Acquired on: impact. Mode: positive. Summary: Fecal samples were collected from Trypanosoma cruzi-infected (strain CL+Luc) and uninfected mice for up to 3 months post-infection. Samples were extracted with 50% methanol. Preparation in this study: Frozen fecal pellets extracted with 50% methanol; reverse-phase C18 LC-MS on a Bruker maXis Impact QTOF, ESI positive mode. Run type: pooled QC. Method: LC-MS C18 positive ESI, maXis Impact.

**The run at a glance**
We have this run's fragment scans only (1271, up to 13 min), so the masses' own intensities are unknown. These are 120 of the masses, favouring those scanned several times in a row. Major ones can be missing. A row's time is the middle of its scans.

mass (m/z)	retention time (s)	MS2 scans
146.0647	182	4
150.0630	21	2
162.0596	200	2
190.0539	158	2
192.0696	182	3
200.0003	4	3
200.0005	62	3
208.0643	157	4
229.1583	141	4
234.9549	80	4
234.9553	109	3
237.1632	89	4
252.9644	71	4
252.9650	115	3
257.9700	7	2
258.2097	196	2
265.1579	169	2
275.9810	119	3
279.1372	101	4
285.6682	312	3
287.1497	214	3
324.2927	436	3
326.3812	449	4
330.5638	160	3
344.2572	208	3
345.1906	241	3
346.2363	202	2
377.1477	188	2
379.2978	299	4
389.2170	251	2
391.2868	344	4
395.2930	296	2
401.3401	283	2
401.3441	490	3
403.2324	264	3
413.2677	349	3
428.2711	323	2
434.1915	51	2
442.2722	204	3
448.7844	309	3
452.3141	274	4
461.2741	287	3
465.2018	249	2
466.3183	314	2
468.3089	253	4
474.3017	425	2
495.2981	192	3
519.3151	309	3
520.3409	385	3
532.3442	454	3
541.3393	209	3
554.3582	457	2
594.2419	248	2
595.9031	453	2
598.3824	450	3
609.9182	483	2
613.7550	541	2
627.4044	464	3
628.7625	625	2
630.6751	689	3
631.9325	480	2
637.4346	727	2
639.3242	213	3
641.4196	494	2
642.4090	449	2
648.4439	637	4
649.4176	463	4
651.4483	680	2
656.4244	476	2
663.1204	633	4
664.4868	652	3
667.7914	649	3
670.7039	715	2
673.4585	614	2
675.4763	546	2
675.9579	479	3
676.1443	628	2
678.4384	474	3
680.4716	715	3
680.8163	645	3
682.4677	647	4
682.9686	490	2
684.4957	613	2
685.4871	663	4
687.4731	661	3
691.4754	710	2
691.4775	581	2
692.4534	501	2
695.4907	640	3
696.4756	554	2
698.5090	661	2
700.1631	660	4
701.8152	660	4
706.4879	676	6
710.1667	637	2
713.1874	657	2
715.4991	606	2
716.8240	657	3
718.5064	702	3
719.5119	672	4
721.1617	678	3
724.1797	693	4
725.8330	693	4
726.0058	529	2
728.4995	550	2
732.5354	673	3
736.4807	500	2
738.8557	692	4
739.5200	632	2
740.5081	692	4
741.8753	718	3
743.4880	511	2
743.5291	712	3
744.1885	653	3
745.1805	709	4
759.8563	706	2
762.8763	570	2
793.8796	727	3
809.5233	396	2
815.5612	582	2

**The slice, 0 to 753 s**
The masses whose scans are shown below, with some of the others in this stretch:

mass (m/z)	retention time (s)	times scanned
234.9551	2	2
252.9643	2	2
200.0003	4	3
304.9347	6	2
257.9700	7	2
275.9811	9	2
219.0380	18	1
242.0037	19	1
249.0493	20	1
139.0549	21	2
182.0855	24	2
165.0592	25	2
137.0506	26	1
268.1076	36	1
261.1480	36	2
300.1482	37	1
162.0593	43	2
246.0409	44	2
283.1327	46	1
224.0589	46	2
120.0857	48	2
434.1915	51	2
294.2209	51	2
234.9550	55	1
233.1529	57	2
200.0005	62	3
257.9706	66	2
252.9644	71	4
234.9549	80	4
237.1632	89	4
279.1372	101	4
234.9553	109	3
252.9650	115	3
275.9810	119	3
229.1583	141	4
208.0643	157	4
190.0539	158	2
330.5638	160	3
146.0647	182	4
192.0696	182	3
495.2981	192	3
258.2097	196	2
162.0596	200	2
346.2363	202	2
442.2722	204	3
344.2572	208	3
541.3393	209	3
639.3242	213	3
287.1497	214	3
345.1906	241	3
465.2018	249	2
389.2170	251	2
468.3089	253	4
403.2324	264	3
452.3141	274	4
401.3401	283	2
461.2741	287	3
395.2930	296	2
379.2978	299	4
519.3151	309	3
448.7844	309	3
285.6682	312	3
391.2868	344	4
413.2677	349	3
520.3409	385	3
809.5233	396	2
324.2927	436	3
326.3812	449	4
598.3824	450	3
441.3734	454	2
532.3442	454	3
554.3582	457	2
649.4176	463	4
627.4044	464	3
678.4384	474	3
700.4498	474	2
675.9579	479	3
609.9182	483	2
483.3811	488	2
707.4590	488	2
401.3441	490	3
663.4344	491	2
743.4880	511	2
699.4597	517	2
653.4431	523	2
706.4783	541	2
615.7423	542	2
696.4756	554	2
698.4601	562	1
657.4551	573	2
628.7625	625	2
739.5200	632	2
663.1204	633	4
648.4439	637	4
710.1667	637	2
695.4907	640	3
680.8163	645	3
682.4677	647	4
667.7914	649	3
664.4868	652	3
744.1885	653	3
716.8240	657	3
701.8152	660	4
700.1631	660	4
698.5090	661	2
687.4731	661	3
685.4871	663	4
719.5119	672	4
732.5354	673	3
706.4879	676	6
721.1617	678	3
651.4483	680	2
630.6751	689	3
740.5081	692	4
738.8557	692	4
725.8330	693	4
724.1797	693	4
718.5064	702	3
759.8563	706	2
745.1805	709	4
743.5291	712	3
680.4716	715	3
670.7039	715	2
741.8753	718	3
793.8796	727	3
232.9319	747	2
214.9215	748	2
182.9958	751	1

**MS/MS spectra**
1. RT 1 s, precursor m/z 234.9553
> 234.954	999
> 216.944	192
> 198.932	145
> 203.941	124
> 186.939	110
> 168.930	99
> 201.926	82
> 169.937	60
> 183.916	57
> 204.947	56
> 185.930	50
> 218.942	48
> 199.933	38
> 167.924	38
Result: Likely inorganic or metal-containing ion.

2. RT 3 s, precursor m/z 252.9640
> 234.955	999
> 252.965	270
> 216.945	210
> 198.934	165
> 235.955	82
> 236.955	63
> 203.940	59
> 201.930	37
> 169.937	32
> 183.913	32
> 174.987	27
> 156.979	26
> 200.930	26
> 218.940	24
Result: Likely inorganic or metal-containing ion.

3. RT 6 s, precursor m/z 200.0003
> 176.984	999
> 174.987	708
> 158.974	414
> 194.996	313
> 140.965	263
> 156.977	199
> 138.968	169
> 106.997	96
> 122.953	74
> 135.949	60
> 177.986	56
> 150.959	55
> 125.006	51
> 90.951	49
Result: Likely inorganic or metal-containing ion.

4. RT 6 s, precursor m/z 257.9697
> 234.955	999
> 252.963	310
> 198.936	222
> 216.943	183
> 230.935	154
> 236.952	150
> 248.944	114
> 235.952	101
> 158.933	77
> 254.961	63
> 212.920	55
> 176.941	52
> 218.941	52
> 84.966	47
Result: Likely inorganic or metal-containing ion.

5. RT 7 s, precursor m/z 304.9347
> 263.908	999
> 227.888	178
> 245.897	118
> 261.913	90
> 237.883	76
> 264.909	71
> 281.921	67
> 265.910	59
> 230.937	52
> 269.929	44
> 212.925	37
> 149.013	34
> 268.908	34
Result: Likely inorganic or metal-containing ion.

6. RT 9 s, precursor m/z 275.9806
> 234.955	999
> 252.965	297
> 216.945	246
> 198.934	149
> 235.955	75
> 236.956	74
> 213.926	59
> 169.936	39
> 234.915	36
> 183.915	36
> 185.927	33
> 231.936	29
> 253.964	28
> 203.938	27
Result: Likely inorganic or metal-containing ion.

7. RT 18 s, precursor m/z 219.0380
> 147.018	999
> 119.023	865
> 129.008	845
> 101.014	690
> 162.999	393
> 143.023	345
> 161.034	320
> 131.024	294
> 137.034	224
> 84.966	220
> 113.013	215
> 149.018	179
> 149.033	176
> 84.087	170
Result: No annotation.

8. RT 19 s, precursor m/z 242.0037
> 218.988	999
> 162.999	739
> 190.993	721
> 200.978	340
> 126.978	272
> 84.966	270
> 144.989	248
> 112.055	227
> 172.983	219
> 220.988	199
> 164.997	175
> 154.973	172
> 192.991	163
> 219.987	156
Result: Likely inorganic or metal-containing ion.

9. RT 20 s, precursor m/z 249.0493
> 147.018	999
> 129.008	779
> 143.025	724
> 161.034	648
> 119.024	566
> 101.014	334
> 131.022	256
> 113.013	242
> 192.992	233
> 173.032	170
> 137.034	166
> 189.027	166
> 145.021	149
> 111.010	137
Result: Reads as calcium adduct ion (CaC11H14N2Cl+).

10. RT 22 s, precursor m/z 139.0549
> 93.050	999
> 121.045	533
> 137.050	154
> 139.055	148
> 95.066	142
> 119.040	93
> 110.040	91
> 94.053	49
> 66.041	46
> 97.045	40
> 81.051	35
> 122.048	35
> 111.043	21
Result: Precursor loses H2O to 121.045, CO2 to 95.066, CH2O2 to 93.050. Tentative formulas, best first: C3H11N2O2S+, score 0.39.

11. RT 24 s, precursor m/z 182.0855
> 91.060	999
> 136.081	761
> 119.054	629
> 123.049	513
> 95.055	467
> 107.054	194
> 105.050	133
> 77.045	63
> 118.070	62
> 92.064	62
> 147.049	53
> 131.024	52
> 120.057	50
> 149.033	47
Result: Precursor loses CH2O2 to 136.081, C2H5NO2 to 107.054.

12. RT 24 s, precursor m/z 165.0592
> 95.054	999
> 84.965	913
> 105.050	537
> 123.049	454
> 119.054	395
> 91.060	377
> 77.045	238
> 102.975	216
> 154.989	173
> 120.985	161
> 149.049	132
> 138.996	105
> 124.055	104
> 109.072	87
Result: Likely inorganic or metal-containing ion. This scan alone may not settle the call.

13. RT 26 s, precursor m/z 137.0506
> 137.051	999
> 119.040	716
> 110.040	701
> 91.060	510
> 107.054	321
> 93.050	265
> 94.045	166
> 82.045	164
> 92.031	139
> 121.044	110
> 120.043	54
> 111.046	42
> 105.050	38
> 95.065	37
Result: Precursor loses H2O to 119.040, HCN to 110.040, HNCO to 94.045.

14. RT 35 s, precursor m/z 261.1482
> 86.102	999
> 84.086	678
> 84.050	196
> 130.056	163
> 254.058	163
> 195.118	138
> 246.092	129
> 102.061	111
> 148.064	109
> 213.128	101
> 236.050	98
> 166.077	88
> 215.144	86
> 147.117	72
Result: Tentative composition C11H21N2O5+. This scan alone may not settle the call. Some main peaks are unassigned, so the spectrum may be mixed.

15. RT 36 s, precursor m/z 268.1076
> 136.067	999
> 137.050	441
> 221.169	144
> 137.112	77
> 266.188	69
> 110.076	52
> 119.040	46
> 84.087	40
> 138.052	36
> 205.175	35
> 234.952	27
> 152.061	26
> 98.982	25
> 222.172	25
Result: Tentative composition C10H14N5O4+. This scan alone may not settle the call. Some main peaks are unassigned, so the spectrum may be mixed.

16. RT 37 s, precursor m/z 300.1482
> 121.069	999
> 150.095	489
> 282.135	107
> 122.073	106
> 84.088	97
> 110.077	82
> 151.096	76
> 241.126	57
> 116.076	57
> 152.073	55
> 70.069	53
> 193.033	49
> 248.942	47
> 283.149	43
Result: Tentative composition C14H22NO6+. This scan alone may not settle the call. Some main peaks are unassigned, so the spectrum may be mixed.

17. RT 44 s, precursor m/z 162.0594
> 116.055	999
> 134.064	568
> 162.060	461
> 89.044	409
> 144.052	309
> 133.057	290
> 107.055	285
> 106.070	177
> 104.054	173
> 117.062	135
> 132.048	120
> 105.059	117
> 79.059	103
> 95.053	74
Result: C6H12NO2S+; most likely C6H11NO2S as [M+H]+. No structure assigned.
Assigned peaks: m/z 162.060 C6H12NO2S+ (precursor) | m/z 134.064 C5H12NOS+ | m/z 132.048 C5H10NOS+ | m/z 116.055 C5H10NS+ | m/z 106.070 C4H12NS+ | m/z 104.054 C4H10NS+

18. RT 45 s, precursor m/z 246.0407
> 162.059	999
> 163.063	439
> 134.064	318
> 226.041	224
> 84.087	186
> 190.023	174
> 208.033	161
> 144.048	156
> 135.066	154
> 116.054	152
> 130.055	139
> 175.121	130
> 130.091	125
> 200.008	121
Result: Tentative composition C10H9NNaO5+. This ion alone may not settle the call. Some main peaks are unassigned, so the spectrum may be mixed.

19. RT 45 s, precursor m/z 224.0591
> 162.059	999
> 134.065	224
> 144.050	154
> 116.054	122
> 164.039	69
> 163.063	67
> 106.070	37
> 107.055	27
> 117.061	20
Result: Tentative composition C7H14NO5S+. This ion alone may not settle the call.
Assigned peaks: m/z 164.039 C5H10NO3S+ | m/z 162.059 C6H12NO2S+ | m/z 144.050 C6H10NOS+ | m/z 134.065 C5H12NOS+ | m/z 116.054 C5H10NS+

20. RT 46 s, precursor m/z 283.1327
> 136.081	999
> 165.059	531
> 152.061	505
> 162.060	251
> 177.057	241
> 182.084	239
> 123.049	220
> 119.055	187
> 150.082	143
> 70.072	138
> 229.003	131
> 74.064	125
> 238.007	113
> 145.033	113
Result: Tentative composition C13H19N2O5+. This scan alone may not settle the call. Some main peaks are unassigned, so the spectrum may be mixed.

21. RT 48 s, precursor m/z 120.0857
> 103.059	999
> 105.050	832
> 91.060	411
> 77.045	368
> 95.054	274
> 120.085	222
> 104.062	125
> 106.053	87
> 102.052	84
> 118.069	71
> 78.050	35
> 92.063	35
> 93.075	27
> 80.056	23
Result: Tentative composition C5H14NS+. This spectrum alone may not be enough to confirm it.

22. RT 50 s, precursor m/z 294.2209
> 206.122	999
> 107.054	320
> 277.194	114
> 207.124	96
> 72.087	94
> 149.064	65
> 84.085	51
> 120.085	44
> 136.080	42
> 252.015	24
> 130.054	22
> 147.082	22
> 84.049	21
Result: Tentative composition C16H28N3O2+. Some main peaks are unassigned, so the spectrum may be mixed.

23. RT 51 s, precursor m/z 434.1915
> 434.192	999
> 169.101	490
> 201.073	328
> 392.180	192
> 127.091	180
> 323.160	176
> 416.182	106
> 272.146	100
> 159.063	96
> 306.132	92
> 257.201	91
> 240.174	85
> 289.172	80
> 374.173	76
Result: C17H32N5O4S2+; most likely C17H31N5O4S2 as [M+H]+. No structure assigned. This scan alone may not settle the call.
Assigned peaks: m/z 434.192 C17H32N5O4S2+ (precursor) | m/z 416.182 C17H30N5O3S2+ | m/z 392.180 C15H30N5O3S2+ | m/z 374.173 C15H28N5O2S2+ | m/z 323.160 C12H27N4O2S2+ | m/z 306.132 C12H24N3O2S2+ | m/z 289.172 C12H25N4O2S+ | m/z 169.101 C13H13+

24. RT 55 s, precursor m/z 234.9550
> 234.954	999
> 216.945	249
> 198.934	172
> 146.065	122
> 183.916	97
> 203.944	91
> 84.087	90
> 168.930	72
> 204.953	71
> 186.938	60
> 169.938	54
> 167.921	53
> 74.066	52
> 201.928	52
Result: Likely inorganic or metal-containing ion.

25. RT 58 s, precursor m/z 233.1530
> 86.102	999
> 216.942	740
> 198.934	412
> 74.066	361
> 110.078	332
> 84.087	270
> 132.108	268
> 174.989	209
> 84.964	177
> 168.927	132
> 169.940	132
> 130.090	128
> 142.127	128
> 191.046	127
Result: Tentative composition C10H21N2O4+. This scan alone may not settle the call. Some main peaks are unassigned, so the spectrum may be mixed.

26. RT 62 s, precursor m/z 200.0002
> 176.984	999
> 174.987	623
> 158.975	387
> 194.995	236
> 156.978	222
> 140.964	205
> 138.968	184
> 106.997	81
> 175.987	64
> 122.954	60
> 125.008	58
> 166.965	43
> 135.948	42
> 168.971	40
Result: Likely inorganic or metal-containing ion.

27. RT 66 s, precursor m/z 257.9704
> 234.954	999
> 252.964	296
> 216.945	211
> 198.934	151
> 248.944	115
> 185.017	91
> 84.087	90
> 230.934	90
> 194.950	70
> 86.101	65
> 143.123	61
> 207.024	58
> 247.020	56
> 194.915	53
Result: Likely inorganic or metal-containing ion.

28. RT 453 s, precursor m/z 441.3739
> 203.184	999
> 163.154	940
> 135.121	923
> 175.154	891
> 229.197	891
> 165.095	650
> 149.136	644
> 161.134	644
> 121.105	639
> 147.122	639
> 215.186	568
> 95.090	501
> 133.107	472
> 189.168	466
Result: Composition C30H49O2+; not identified further. This scan alone may not settle the call. Some main peaks are unassigned, so the spectrum may be mixed.

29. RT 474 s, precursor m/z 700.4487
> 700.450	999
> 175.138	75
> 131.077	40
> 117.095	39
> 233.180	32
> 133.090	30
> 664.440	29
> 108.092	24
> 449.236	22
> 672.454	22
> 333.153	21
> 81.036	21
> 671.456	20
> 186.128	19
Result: Precursor loses CO to 672.454.

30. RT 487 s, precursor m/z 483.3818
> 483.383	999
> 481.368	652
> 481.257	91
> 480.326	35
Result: Tentative composition C30H52NaO3+. This scan alone may not settle the call.

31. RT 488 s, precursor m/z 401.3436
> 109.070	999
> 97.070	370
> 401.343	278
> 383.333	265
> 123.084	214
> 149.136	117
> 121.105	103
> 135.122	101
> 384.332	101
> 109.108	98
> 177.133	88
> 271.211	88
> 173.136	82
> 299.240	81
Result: C27H45O2+; most likely C27H44O2 as [M+H]+. No structure assigned. Some main peaks are unassigned, so the spectrum may be mixed.

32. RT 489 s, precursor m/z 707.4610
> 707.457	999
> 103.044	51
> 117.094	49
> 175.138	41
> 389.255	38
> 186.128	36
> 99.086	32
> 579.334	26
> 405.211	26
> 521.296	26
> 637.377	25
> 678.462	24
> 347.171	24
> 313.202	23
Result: Tentative composition C34H68NaO13+. This scan alone may not settle the call.

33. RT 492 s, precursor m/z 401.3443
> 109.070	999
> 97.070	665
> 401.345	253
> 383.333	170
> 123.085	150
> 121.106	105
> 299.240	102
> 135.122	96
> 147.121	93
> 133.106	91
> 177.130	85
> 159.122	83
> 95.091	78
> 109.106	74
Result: C27H45O2+; most likely C27H44O2 as [M+H]+. No structure assigned. Some main peaks are unassigned, so the spectrum may be mixed.

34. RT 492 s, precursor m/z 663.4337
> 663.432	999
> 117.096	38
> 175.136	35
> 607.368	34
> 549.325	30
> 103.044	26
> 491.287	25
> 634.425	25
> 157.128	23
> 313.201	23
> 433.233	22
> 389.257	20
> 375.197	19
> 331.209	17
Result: Precursor loses C4H8 to 607.368.

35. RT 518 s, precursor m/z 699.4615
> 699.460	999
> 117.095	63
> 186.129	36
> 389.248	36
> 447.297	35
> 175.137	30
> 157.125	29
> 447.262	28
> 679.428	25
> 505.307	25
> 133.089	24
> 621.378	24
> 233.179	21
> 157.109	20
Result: Unknown.

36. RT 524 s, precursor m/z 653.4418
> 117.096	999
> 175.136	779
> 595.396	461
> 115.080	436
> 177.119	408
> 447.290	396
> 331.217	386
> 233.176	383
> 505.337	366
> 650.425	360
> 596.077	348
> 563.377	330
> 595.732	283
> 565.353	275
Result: No confident match or formula.

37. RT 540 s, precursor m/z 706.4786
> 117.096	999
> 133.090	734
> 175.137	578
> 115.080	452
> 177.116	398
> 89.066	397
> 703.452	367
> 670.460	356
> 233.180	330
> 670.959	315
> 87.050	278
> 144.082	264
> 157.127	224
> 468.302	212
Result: Precursor loses 2 H2O to 670.460. By mass alone: 144.082 C10H10N+.

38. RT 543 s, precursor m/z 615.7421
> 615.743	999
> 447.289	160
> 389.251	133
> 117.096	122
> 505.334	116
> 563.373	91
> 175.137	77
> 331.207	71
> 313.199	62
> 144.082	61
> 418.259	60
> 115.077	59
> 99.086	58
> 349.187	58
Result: By mass alone: 144.082 C10H10N+, 115.077 C6H11O2+.

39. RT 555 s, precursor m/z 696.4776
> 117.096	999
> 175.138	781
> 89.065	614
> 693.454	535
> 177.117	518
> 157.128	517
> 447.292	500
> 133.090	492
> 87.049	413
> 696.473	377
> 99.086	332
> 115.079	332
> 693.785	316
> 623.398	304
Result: Unassigned.

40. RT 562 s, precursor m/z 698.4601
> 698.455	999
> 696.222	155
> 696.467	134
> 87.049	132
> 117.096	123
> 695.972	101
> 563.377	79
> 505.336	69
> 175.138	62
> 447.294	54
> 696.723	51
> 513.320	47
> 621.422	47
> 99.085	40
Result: No confident match or formula.

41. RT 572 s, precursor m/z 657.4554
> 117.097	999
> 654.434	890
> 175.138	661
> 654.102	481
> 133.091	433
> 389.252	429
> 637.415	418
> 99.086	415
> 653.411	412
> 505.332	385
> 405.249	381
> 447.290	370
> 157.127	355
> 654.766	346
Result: Tentative composition C34H66NaO10+. This spectrum alone may not be enough to confirm it. Some main peaks are unassigned, so the spectrum may be mixed.

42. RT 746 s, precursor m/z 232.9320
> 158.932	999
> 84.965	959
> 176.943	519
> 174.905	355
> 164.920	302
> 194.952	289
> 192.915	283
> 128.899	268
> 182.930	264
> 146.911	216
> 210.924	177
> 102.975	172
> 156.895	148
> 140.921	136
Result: Likely inorganic or metal-containing ion.

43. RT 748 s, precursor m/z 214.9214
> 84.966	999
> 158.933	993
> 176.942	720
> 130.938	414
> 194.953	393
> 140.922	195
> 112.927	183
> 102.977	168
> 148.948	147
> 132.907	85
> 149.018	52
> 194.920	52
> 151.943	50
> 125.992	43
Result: Likely inorganic or metal-containing ion.

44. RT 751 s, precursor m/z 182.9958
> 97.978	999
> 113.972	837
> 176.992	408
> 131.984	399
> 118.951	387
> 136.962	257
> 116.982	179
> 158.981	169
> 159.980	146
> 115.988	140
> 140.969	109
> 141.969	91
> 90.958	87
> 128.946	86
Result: Likely inorganic or metal-containing ion.

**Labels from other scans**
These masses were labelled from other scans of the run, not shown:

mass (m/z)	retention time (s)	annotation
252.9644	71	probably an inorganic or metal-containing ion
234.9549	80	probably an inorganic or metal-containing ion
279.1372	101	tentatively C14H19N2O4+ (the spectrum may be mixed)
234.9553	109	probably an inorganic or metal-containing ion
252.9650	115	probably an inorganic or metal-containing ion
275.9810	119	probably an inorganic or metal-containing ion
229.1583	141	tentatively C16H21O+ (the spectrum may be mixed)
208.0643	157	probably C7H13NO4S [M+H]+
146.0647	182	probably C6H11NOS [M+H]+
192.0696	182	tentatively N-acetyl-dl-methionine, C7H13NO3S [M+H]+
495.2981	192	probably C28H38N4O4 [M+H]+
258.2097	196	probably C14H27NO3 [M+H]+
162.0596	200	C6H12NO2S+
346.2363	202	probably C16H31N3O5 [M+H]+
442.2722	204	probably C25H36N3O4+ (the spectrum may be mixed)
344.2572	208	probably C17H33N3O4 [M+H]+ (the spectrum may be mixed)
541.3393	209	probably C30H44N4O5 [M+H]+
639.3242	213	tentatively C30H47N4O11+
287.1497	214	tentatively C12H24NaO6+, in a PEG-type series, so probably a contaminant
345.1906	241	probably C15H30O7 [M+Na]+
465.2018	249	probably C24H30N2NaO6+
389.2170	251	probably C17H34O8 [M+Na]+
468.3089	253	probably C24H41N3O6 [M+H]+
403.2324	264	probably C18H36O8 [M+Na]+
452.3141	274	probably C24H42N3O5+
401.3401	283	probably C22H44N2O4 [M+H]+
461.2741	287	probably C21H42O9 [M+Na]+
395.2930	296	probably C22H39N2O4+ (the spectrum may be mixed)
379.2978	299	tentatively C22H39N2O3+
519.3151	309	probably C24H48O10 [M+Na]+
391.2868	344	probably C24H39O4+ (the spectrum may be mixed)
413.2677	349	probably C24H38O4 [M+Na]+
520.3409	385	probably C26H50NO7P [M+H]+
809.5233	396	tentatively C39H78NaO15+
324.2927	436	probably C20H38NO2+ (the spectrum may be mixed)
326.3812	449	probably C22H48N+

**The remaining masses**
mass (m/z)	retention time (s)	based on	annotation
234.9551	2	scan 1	probably an inorganic or metal-containing ion
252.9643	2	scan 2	probably an inorganic or metal-containing ion
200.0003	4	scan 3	probably an inorganic or metal-containing ion
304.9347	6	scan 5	probably an inorganic or metal-containing ion
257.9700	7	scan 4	probably an inorganic or metal-containing ion
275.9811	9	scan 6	probably an inorganic or metal-containing ion
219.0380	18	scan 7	unlabelled
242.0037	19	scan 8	probably an inorganic or metal-containing ion
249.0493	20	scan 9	probably a calcium adduct ion
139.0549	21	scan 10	unlabelled
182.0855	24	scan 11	unlabelled
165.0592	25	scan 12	probably an inorganic or metal-containing ion
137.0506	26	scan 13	unlabelled
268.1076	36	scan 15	tentatively C10H14N5O4+ (the spectrum may be mixed)
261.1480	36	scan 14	tentatively C11H21N2O5+ (the spectrum may be mixed)
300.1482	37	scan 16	tentatively C14H22NO6+ (the spectrum may be mixed)
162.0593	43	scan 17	probably C6H11NO2S [M+H]+
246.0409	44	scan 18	tentatively C10H9NNaO5+ (the spectrum may be mixed)
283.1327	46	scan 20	tentatively C13H19N2O5+ (the spectrum may be mixed)
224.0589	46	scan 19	tentatively C7H14NO5S+
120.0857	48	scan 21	tentatively C5H14NS+
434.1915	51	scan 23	probably C17H31N5O4S2 [M+H]+
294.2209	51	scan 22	tentatively C16H28N3O2+ (the spectrum may be mixed)
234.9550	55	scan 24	probably an inorganic or metal-containing ion
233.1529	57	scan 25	tentatively C10H21N2O4+ (the spectrum may be mixed)
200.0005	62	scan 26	probably an inorganic or metal-containing ion
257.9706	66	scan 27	probably an inorganic or metal-containing ion
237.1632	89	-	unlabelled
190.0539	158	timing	probably [M+H-H2O]+ of the molecule that gives 208.0643 (C7H13NO4S)
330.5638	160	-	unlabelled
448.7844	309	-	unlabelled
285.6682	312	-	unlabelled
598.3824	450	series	likely a PEG-type polymer or detergent, in a series 44.026 Da apart in neutral mass
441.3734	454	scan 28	probably C30H49O2+ (the spectrum may be mixed)
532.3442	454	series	likely a PEG-type polymer or detergent, in a series 44.026 Da apart in neutral mass
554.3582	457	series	likely a PEG-type polymer or detergent, in a series 44.026 Da apart in neutral mass
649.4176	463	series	likely a PEG-type polymer or detergent, in a series 44.026 Da apart in neutral mass
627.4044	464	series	likely a PEG-type polymer or detergent, in a series 44.026 Da apart in neutral mass
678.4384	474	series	likely a PEG-type polymer or detergent, in a series 44.026 Da apart in neutral mass
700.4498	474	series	likely a PEG-type polymer or detergent, in a series 44.026 Da apart in neutral mass
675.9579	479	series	likely a PEG-type polymer or detergent, in a series 44.026 Da apart in neutral mass
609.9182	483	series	likely a PEG-type polymer or detergent, in a series 44.026 Da apart in neutral mass
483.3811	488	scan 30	tentatively C30H52NaO3+
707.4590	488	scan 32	tentatively C34H68NaO13+
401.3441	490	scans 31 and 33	probably C27H44O2 [M+H]+ (the spectrum may be mixed)
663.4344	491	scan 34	unlabelled
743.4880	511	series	likely a PEG-type polymer or detergent, in a series 44.026 Da apart in neutral mass
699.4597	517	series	likely a PEG-type polymer or detergent, in a series 44.026 Da apart in neutral mass
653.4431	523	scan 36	unlabelled
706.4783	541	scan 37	unlabelled
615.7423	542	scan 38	unlabelled
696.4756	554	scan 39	unlabelled
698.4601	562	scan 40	unlabelled
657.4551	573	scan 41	tentatively C34H66NaO10+ (the spectrum may be mixed), in a PEG-type series, so probably a contaminant
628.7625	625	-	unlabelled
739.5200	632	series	likely a PEG-type polymer or detergent, in a series 44.026 Da apart in neutral mass
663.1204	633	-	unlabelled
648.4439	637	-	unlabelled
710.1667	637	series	likely a PEG-type polymer or detergent, in a series 44.026 Da apart in neutral mass
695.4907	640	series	likely a PEG-type polymer or detergent, in a series 44.026 Da apart in neutral mass
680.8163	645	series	likely a PEG-type polymer or detergent, in a series 44.026 Da apart in neutral mass
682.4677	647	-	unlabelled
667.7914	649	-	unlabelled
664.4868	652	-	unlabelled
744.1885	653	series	likely a PEG-type polymer or detergent, in a series 44.026 Da apart in neutral mass
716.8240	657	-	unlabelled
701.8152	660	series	likely a PEG-type polymer or detergent, in a series 44.026 Da apart in neutral mass
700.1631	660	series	likely a PEG-type polymer or detergent, in a series 44.026 Da apart in neutral mass
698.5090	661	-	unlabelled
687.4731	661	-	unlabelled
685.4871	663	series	likely a PEG-type polymer or detergent, in a series 44.026 Da apart in neutral mass
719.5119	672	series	likely a PEG-type polymer or detergent, in a series 44.026 Da apart in neutral mass
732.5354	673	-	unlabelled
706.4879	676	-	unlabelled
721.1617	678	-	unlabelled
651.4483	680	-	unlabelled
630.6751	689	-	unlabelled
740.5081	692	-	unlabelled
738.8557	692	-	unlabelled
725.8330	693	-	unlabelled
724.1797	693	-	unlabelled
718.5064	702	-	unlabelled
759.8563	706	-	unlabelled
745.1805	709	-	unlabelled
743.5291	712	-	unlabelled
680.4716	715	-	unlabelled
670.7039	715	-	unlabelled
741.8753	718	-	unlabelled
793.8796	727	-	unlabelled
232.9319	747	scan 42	probably an inorganic or metal-containing ion
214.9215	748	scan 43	probably an inorganic or metal-containing ion
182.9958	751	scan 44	probably an inorganic or metal-containing ion

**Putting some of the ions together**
- At 157 s, 2 masses probably come from one molecule, C7H13NO4S: 208.0643 [M+H]+ and 190.0539 [M+H-H2O]+.